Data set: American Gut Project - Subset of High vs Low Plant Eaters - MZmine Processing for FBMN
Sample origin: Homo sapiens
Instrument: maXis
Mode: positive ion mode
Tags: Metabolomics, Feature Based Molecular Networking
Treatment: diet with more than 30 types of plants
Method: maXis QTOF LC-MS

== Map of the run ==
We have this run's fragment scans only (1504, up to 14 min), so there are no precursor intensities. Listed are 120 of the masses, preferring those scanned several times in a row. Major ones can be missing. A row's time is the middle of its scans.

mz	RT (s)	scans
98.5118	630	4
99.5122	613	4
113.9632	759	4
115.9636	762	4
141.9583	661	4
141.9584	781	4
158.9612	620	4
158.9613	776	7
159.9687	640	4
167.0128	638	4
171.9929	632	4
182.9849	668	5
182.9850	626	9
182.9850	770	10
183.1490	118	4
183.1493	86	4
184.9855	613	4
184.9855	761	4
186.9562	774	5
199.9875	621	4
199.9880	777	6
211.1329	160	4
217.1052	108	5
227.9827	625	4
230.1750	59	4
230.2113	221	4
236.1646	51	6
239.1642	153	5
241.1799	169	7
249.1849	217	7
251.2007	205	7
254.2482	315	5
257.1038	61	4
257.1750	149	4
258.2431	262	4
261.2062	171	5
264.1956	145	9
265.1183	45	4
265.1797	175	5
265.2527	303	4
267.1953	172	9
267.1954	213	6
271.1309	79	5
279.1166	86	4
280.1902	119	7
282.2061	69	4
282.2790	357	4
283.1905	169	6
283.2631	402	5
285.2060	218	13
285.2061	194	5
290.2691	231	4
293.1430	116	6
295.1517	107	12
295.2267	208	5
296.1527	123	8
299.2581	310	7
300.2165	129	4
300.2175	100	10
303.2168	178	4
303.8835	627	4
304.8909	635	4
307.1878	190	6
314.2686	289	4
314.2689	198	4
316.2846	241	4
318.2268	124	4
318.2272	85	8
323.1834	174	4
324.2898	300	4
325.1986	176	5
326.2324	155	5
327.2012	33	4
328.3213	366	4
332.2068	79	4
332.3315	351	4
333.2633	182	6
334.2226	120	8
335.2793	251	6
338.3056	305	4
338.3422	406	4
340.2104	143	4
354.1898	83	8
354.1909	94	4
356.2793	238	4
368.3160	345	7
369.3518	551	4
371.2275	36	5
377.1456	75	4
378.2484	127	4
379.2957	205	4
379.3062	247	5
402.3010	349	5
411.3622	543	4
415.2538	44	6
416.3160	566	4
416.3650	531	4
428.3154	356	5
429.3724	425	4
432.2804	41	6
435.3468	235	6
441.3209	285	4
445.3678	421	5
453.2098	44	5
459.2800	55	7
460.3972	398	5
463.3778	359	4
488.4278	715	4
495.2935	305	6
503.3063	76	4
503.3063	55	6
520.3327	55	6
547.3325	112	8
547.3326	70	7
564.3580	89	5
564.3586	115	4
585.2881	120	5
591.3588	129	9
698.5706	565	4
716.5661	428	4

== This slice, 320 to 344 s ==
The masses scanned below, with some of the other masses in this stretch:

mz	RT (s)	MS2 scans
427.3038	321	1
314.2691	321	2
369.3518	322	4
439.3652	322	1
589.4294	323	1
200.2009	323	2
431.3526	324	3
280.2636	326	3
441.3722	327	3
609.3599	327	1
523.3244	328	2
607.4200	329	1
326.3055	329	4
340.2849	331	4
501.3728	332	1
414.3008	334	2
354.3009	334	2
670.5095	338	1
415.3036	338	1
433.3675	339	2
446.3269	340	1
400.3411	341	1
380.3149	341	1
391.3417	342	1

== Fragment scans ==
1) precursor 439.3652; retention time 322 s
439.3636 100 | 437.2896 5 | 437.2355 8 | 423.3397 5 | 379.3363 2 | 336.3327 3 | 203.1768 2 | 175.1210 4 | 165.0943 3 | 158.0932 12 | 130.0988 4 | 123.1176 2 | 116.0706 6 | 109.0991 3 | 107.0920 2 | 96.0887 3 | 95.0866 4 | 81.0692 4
Likely the lipid FA 18:1 amide of arginine (C24H46N4O3, [M+H]+).

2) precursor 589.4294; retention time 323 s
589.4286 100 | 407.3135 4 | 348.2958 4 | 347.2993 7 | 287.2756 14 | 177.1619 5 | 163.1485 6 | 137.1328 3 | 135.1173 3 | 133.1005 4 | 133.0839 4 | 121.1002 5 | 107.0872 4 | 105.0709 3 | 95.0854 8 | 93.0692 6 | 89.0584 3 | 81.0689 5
Best ion formula, uncertain: C30H62NaO9+. This ion alone may not settle the call.

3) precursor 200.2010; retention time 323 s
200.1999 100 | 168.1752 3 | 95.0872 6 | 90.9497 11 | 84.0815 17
C12H26NO+; most likely C12H25NO as [M+H]+. No structure assigned. (p = 0.71).
Assigned peaks:
- 84.0815 = C5H10N+ (loss of C7H16O)
- 168.1752 = C11H22N+ (loss of CH4O)
- 200.1999 = C12H26NO+ (precursor)

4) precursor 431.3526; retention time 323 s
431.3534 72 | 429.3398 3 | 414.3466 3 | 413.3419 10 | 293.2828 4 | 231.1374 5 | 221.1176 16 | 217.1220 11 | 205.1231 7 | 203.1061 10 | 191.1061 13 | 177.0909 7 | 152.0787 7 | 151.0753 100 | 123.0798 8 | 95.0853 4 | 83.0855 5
Ion formula C28H47O3+; adduct and structure open. (p = 1.00).
Assigned peaks:
- 83.0855 = C6H11+
- 95.0853 = C7H11+
- 123.0798 = C8H11O+
- 151.0753 = C9H11O2+
- 177.0909 = C11H13O2+
- 191.1061 = C12H15O2+
- 203.1061 = C13H15O2+
- 217.1220 = C14H17O2+
- 221.1176 = C13H17O3+
- 231.1374 = C15H19O2+
- 293.2828 = C20H37O+ (loss of C8H10O2)
- 413.3419 = C28H45O2+ (loss of H2O)
- 431.3534 = C28H47O3+ (precursor)

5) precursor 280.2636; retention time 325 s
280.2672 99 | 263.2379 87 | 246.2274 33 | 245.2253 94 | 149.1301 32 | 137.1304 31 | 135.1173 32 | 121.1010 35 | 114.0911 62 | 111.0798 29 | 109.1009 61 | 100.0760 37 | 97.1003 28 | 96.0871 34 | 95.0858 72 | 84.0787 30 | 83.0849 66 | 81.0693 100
Tentatively the lipid FA 18:2 amide (C18H33NO, [M+H]+). (p = 0.58).
Assigned peaks:
- 81.0693 = C6H9+ (loss of C12H25NO)
- 83.0849 = C6H11+ (loss of C12H23NO)
- 95.0858 = C7H11+ (loss of C11H23NO)
- 97.1003 = C7H13+ (loss of C11H21NO)
- 100.0760 = C5H10NO+ (loss of C13H24)
- 109.1009 = C8H13+ (loss of C10H21NO)
- 111.0798 = C7H11O+ (loss of C11H23N)
- 114.0911 = C6H12NO+ (loss of C12H22)
- 121.1010 = C9H13+ (loss of C9H21NO)
- 135.1173 = C10H15+ (loss of C8H19NO)
- 245.2253 = C18H29+ (loss of H2O + NH3)

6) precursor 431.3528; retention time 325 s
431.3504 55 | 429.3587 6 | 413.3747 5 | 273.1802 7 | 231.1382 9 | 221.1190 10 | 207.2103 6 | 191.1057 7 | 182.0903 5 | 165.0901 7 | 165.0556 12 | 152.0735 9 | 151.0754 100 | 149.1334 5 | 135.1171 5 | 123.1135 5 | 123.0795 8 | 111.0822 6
Best ion formula, uncertain: C28H47O3+. (p = 0.81).
Assigned peaks:
- 123.0795 = C8H11O+
- 135.1171 = C10H15+
- 151.0754 = C9H11O2+
- 165.0901 = C10H13O2+
- 191.1057 = C12H15O2+
- 207.2103 = C15H27+
- 231.1382 = C15H19O2+
- 431.3504 = C28H47O3+ (precursor)

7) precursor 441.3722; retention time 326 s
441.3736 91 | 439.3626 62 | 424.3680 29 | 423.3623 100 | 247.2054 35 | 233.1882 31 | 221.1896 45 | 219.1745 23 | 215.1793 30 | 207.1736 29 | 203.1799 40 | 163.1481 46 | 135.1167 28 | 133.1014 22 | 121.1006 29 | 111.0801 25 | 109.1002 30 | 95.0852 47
Ion formula C30H49O2+; adduct and structure open. (p = 1.00).
Assigned peaks:
- 95.0852 = C7H11+
- 109.1002 = C8H13+
- 111.0801 = C7H11O+
- 121.1006 = C9H13+
- 133.1014 = C10H13+
- 135.1167 = C10H15+
- 163.1481 = C12H19+
- 207.1736 = C14H23O+
- 215.1793 = C16H23+
- 219.1745 = C15H23O+
- 221.1896 = C15H25O+
- 233.1882 = C16H25O+
- 247.2054 = C17H27O+ (loss of C13H22O)
- 423.3623 = C30H47O+ (loss of H2O)
- 441.3736 = C30H49O2+ (precursor)

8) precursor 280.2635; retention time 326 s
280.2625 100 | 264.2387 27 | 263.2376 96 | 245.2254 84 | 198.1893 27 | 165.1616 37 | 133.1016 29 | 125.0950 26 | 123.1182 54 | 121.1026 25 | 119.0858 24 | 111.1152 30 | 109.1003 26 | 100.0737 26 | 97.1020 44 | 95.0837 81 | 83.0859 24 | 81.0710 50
Ion formula C18H34NO+; adduct and structure open.

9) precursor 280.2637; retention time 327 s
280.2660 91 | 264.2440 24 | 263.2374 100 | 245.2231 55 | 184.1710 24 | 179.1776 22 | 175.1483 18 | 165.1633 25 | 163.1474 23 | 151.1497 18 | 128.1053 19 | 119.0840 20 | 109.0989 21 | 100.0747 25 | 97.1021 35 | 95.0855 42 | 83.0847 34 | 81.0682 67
Mass differences fit NH3 to 263.2374. Low-mass fragments fit 165.1633 C12H21+, 163.1474 C12H19+, 95.0855 C7H11+, 83.0847 C6H11+. No confident formula. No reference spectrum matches.

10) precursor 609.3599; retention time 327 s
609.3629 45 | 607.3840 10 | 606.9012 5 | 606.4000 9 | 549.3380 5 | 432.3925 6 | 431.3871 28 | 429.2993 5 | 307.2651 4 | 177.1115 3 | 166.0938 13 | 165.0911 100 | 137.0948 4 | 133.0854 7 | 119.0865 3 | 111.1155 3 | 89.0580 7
Low-mass fragments fit 165.0911 C10H13O2+, 133.0854 C6H13O3+. No confident formula. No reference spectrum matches.

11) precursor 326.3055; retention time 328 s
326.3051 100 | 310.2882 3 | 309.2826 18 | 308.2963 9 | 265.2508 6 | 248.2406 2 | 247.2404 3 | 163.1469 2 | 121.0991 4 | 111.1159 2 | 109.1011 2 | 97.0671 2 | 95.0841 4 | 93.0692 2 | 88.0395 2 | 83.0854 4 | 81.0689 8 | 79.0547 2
Ion formula C20H40NO2+; adduct and structure open.

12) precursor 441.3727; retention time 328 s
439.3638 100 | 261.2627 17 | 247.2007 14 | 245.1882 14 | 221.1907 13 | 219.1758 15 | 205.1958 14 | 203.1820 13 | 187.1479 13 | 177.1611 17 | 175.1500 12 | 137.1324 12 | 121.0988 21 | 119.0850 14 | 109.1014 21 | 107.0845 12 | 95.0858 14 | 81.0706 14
Ion formula C30H49O2+; adduct and structure open.

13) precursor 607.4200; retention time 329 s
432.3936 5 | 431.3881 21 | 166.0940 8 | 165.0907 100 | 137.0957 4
C35H59O8+; most likely C35H58O8 as [M+H]+. No structure assigned. (p = 0.79). Class: Prenol lipids.
Assigned peaks:
- 165.0907 = C10H13O2+
- 431.3881 = C29H51O2+ (loss of C6H8O6)
Candidates for C35H58O8 [M+H]+, with the chance of each:
- 0.20 Cc1c(C)c2c(c(C)c1OC1OC(C(=O)O)C(O)C(O)C1O)CCC(C)(CCCC(C)CCCC(C)CCCC(C)C)O2 (in silico)
- 0.80 something else

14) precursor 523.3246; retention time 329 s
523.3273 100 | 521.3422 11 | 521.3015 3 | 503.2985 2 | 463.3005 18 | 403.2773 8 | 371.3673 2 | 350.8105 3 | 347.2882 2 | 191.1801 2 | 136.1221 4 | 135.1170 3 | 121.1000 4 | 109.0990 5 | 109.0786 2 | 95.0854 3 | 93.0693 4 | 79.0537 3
Low-mass fragments fit 135.1170 C10H15+, 95.0854 C7H11+, 93.0693 C7H9+, 79.0537 C6H7+. No confident formula. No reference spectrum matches.

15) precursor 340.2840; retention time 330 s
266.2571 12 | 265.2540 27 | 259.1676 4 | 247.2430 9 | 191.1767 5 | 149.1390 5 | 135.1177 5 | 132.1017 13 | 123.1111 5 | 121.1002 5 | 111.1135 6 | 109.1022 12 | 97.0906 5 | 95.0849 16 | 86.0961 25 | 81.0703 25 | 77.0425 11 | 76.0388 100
C20H38NO3+; most likely C20H37NO3 as [M+H]+. No structure assigned. (p = 0.78).
Assigned peaks:
- 76.0388 = C2H6NO2+
- 81.0703 = C6H9+
- 86.0961 = C5H12N+
- 95.0849 = C7H11+
- 121.1002 = C9H13+
- 132.1017 = C6H14NO2+

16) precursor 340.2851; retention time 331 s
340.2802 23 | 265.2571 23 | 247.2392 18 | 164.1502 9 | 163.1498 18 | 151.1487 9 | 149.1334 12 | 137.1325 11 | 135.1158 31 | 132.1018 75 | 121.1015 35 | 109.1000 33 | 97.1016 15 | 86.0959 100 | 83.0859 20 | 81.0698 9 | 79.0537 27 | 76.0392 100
C20H38NO3+; most likely C20H37NO3 as [M+H]+. No structure assigned. (p = 0.73). Class: Carboxylic acids and derivatives.
Assigned peaks:
- 76.0392 = C2H6NO2+
- 79.0537 = C6H7+
- 81.0698 = C6H9+
- 83.0859 = C6H11+
- 86.0959 = C5H12N+
- 97.1016 = C7H13+
- 109.1000 = C8H13+
- 121.1015 = C9H13+
- 132.1018 = C6H14NO2+
- 135.1158 = C10H15+
- 137.1325 = C10H17+
- 151.1487 = C11H19+ (loss of C9H19NO3)
- 340.2802 = C20H38NO3+ (precursor)

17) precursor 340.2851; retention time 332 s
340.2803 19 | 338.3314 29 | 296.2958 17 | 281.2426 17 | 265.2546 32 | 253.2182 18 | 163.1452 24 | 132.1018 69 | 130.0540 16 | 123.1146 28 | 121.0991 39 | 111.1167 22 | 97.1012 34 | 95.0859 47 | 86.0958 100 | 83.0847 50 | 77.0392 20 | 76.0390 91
Ion formula C20H38NO3+; adduct and structure open. (p = 1.00). Class: Carboxylic acids and derivatives.
Assigned peaks:
- 76.0390 = C2H6NO2+
- 77.0392 = C6H5+
- 83.0847 = C6H11+
- 86.0958 = C5H12N+
- 95.0859 = C7H11+
- 97.1012 = C7H13+
- 111.1167 = C8H15+
- 132.1018 = C6H14NO2+
- 340.2803 = C20H38NO3+ (precursor)

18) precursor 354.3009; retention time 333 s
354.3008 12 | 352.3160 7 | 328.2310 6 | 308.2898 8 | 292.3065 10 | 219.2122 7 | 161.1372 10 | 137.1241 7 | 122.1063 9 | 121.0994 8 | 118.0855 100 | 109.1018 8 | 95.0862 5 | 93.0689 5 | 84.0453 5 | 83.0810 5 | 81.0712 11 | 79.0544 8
C21H40NO3+; most likely C21H39NO3 as [M+H]+. No structure assigned. (p = 0.83).
Assigned peaks:
- 79.0544 = C6H7+
- 93.0689 = C7H9+
- 95.0862 = C7H11+
- 109.1018 = C8H13+
- 118.0855 = C5H12NO2+
- 354.3008 = C21H40NO3+ (precursor)

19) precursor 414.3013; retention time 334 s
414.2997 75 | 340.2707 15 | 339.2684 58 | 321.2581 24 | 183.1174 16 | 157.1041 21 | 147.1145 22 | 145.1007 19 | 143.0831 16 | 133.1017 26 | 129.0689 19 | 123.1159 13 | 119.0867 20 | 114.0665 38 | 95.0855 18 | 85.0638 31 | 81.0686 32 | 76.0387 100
Ion formula C26H40NO3+; adduct and structure open. (p = 1.00).
Assigned peaks:
- 76.0387 = C2H6NO2+
- 85.0638 = C5H9O+
- 95.0855 = C7H11+
- 123.1159 = C9H15+
- 129.0689 = C10H9+
- 133.1017 = C10H13+
- 145.1007 = C11H13+
- 321.2581 = C24H33+ (loss of C2H7NO3)
- 339.2684 = C24H35O+ (loss of C2H5NO2)
- 414.2997 = C26H40NO3+ (precursor)
Candidates, with the chance of each:
- 0.17 CC(CCC(=O)NCC(=O)O)C1CCC2C3CC=C4CC(O)CCC4(C)C3CCC12C as [M+H-H2O]+
- 0.09 Glycohyodeoxycholic acid, CC(CCC(=O)NCC(=O)O)C1CCC2C3CC(O)C4CC(O)CCC4(C)C3CCC12C as [M+H-2H2O]+
- 0.06 Glycoursodeoxycholic acid, CC(CCC(=O)NCC(=O)O)C1CCC2C3C(O)CC4CC(O)CCC4(C)C3CCC12C as [M+H-2H2O]+
- 0.04 glycodeoxycholic acid, CC(CCC(=O)NCC(=O)O)C1CCC2C3CCC4CC(O)CCC4(C)C3CC(O)C12C as [M+H-2H2O]+
- 0.64 something else

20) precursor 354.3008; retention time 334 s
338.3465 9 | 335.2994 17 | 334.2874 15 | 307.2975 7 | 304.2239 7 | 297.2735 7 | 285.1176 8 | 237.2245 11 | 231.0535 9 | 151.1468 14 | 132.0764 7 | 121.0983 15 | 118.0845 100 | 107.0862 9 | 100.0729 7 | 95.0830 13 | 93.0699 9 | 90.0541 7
Ion formula C21H40NO3+; adduct and structure open. Much of the strong signal is not assigned to this ion.

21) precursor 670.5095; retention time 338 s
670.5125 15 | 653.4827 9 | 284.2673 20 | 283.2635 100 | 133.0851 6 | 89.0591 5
Tentatively CCCCCCCCCCCCCCCC(=O)OCCOCCOCCOCCOCCOCCOCCOCCOCCO or a related isomer (C34H68O11, [M+NH4]+). (p = 0.52).
Assigned peaks:
- 89.0591 = C4H9O2+
- 133.0851 = C6H13O3+
- 283.2635 = C18H35O2+
- 653.4827 = C34H69O11+ (loss of NH3)
- 670.5125 = C34H72NO11+ (precursor)
Candidates for C34H68O11 [M+NH4]+, with the chance of each:
- 0.41 CCCCCCCCCCCCCCCC(=O)OCCOCCOCCOCCOCCOCCOCCOCCOCCO
- 0.59 something else

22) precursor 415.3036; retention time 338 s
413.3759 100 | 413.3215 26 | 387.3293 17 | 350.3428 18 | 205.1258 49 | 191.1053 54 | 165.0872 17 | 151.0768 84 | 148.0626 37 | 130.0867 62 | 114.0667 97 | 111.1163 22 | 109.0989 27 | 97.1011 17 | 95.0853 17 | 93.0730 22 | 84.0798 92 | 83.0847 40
Best ion formula, uncertain: C26H40NO3+. What was isolated is the M+1 isotope of that ion.

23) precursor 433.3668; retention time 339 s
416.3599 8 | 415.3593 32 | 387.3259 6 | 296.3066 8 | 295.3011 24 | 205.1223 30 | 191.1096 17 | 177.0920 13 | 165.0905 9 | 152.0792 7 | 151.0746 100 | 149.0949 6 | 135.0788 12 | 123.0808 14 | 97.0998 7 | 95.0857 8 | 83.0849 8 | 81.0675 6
C28H49O3+; most likely C28H48O3 as [M+H]+. No structure assigned. (p = 0.77). Class: Prenol lipids.
Assigned peaks:
- 83.0849 = C6H11+
- 95.0857 = C7H11+
- 123.0808 = C8H11O+
- 149.0949 = C10H13O+
- 151.0746 = C9H11O2+
- 165.0905 = C10H13O2+
- 205.1223 = C13H17O2+
- 387.3259 = C26H43O2+ (loss of C2H6O)
Candidates for C28H48O3 [M+H]+, with the chance of each:
- 0.18 13'-Hydroxy-gamma-tocopherol, Cc1c(O)cc2c(c1C)OC(C)(CCCC(C)CCCC(C)CCCC(C)CO)CC2
- 0.08 Cc1cc(O)c(C)c2c1OC(C)(CCCC(C)CCCC(C)CCCC(C)CO)CC2 (in silico)
- 0.06 CC1=C(C)C2(O)OC(C)(CCCC(C)CCCC(C)CCCC(C)C)CCC2=CC1=O
- 0.04 gamma-tocopherylquinone, CC1=C(C)C(=O)C(CCC(C)(O)CCCC(C)CCCC(C)CCCC(C)C)=CC1=O
- 0.64 something else

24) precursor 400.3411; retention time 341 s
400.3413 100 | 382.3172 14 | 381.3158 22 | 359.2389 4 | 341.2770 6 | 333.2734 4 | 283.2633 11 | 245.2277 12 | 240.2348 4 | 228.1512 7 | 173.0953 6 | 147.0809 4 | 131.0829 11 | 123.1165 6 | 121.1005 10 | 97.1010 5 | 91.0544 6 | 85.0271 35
Best ion formula, uncertain: C23H46NO4+.

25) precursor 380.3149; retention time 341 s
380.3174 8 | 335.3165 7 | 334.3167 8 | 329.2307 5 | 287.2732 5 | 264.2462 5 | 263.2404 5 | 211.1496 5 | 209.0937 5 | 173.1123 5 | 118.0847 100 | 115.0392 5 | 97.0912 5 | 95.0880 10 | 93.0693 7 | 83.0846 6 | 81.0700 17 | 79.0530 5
Ion formula C23H42NO3+; adduct and structure open. Much of the strong signal is not assigned to this ion.

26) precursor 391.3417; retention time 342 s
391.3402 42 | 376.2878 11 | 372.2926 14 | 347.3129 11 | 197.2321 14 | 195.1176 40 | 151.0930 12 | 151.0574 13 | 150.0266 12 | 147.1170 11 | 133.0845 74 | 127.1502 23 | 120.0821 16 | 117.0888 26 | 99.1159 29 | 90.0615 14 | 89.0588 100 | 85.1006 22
Low-mass fragments fit 147.1170 C11H15+, 99.1159 C7H15+, 89.0588 C4H9O2+, 85.1006 C6H13+. No confident formula. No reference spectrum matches.

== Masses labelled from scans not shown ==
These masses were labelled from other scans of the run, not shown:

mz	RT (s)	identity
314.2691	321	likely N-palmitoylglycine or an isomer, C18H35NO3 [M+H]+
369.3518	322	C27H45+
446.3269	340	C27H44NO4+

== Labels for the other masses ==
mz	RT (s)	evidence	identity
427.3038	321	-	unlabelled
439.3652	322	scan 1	likely FA 18:1 amide of arginine, C24H46N4O3 [M+H]+
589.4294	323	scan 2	tentatively C30H62NaO9+
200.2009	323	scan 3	probably C12H25NO [M+H]+
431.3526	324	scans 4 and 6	C28H47O3+
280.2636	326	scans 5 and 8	tentatively FA 18:2 amide, C18H33NO [M+H]+
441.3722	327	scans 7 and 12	C30H49O2+
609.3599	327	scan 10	unlabelled
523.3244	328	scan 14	unlabelled
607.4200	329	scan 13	probably C35H58O8 [M+H]+
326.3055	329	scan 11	probably C20H40NO2+
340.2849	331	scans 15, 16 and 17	probably C20H37NO3 [M+H]+
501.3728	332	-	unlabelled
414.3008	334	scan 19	C26H40NO3+
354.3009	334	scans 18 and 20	probably C21H39NO3 [M+H]+
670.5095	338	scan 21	tentatively CCCCCCCCCCCCCCCC(=O)OCCOCCOCCOCCOCCOCCOCCOCCOCCO or an isomer, C34H68O11 [M+NH4]+, usually a lab contaminant
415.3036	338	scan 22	perhaps an isotope peak of C26H40NO3+
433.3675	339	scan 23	probably C28H48O3 [M+H]+
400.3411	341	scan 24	tentatively C23H46NO4+
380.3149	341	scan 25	probably C23H42NO3+ (the spectrum may be mixed)
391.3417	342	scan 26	unlabelled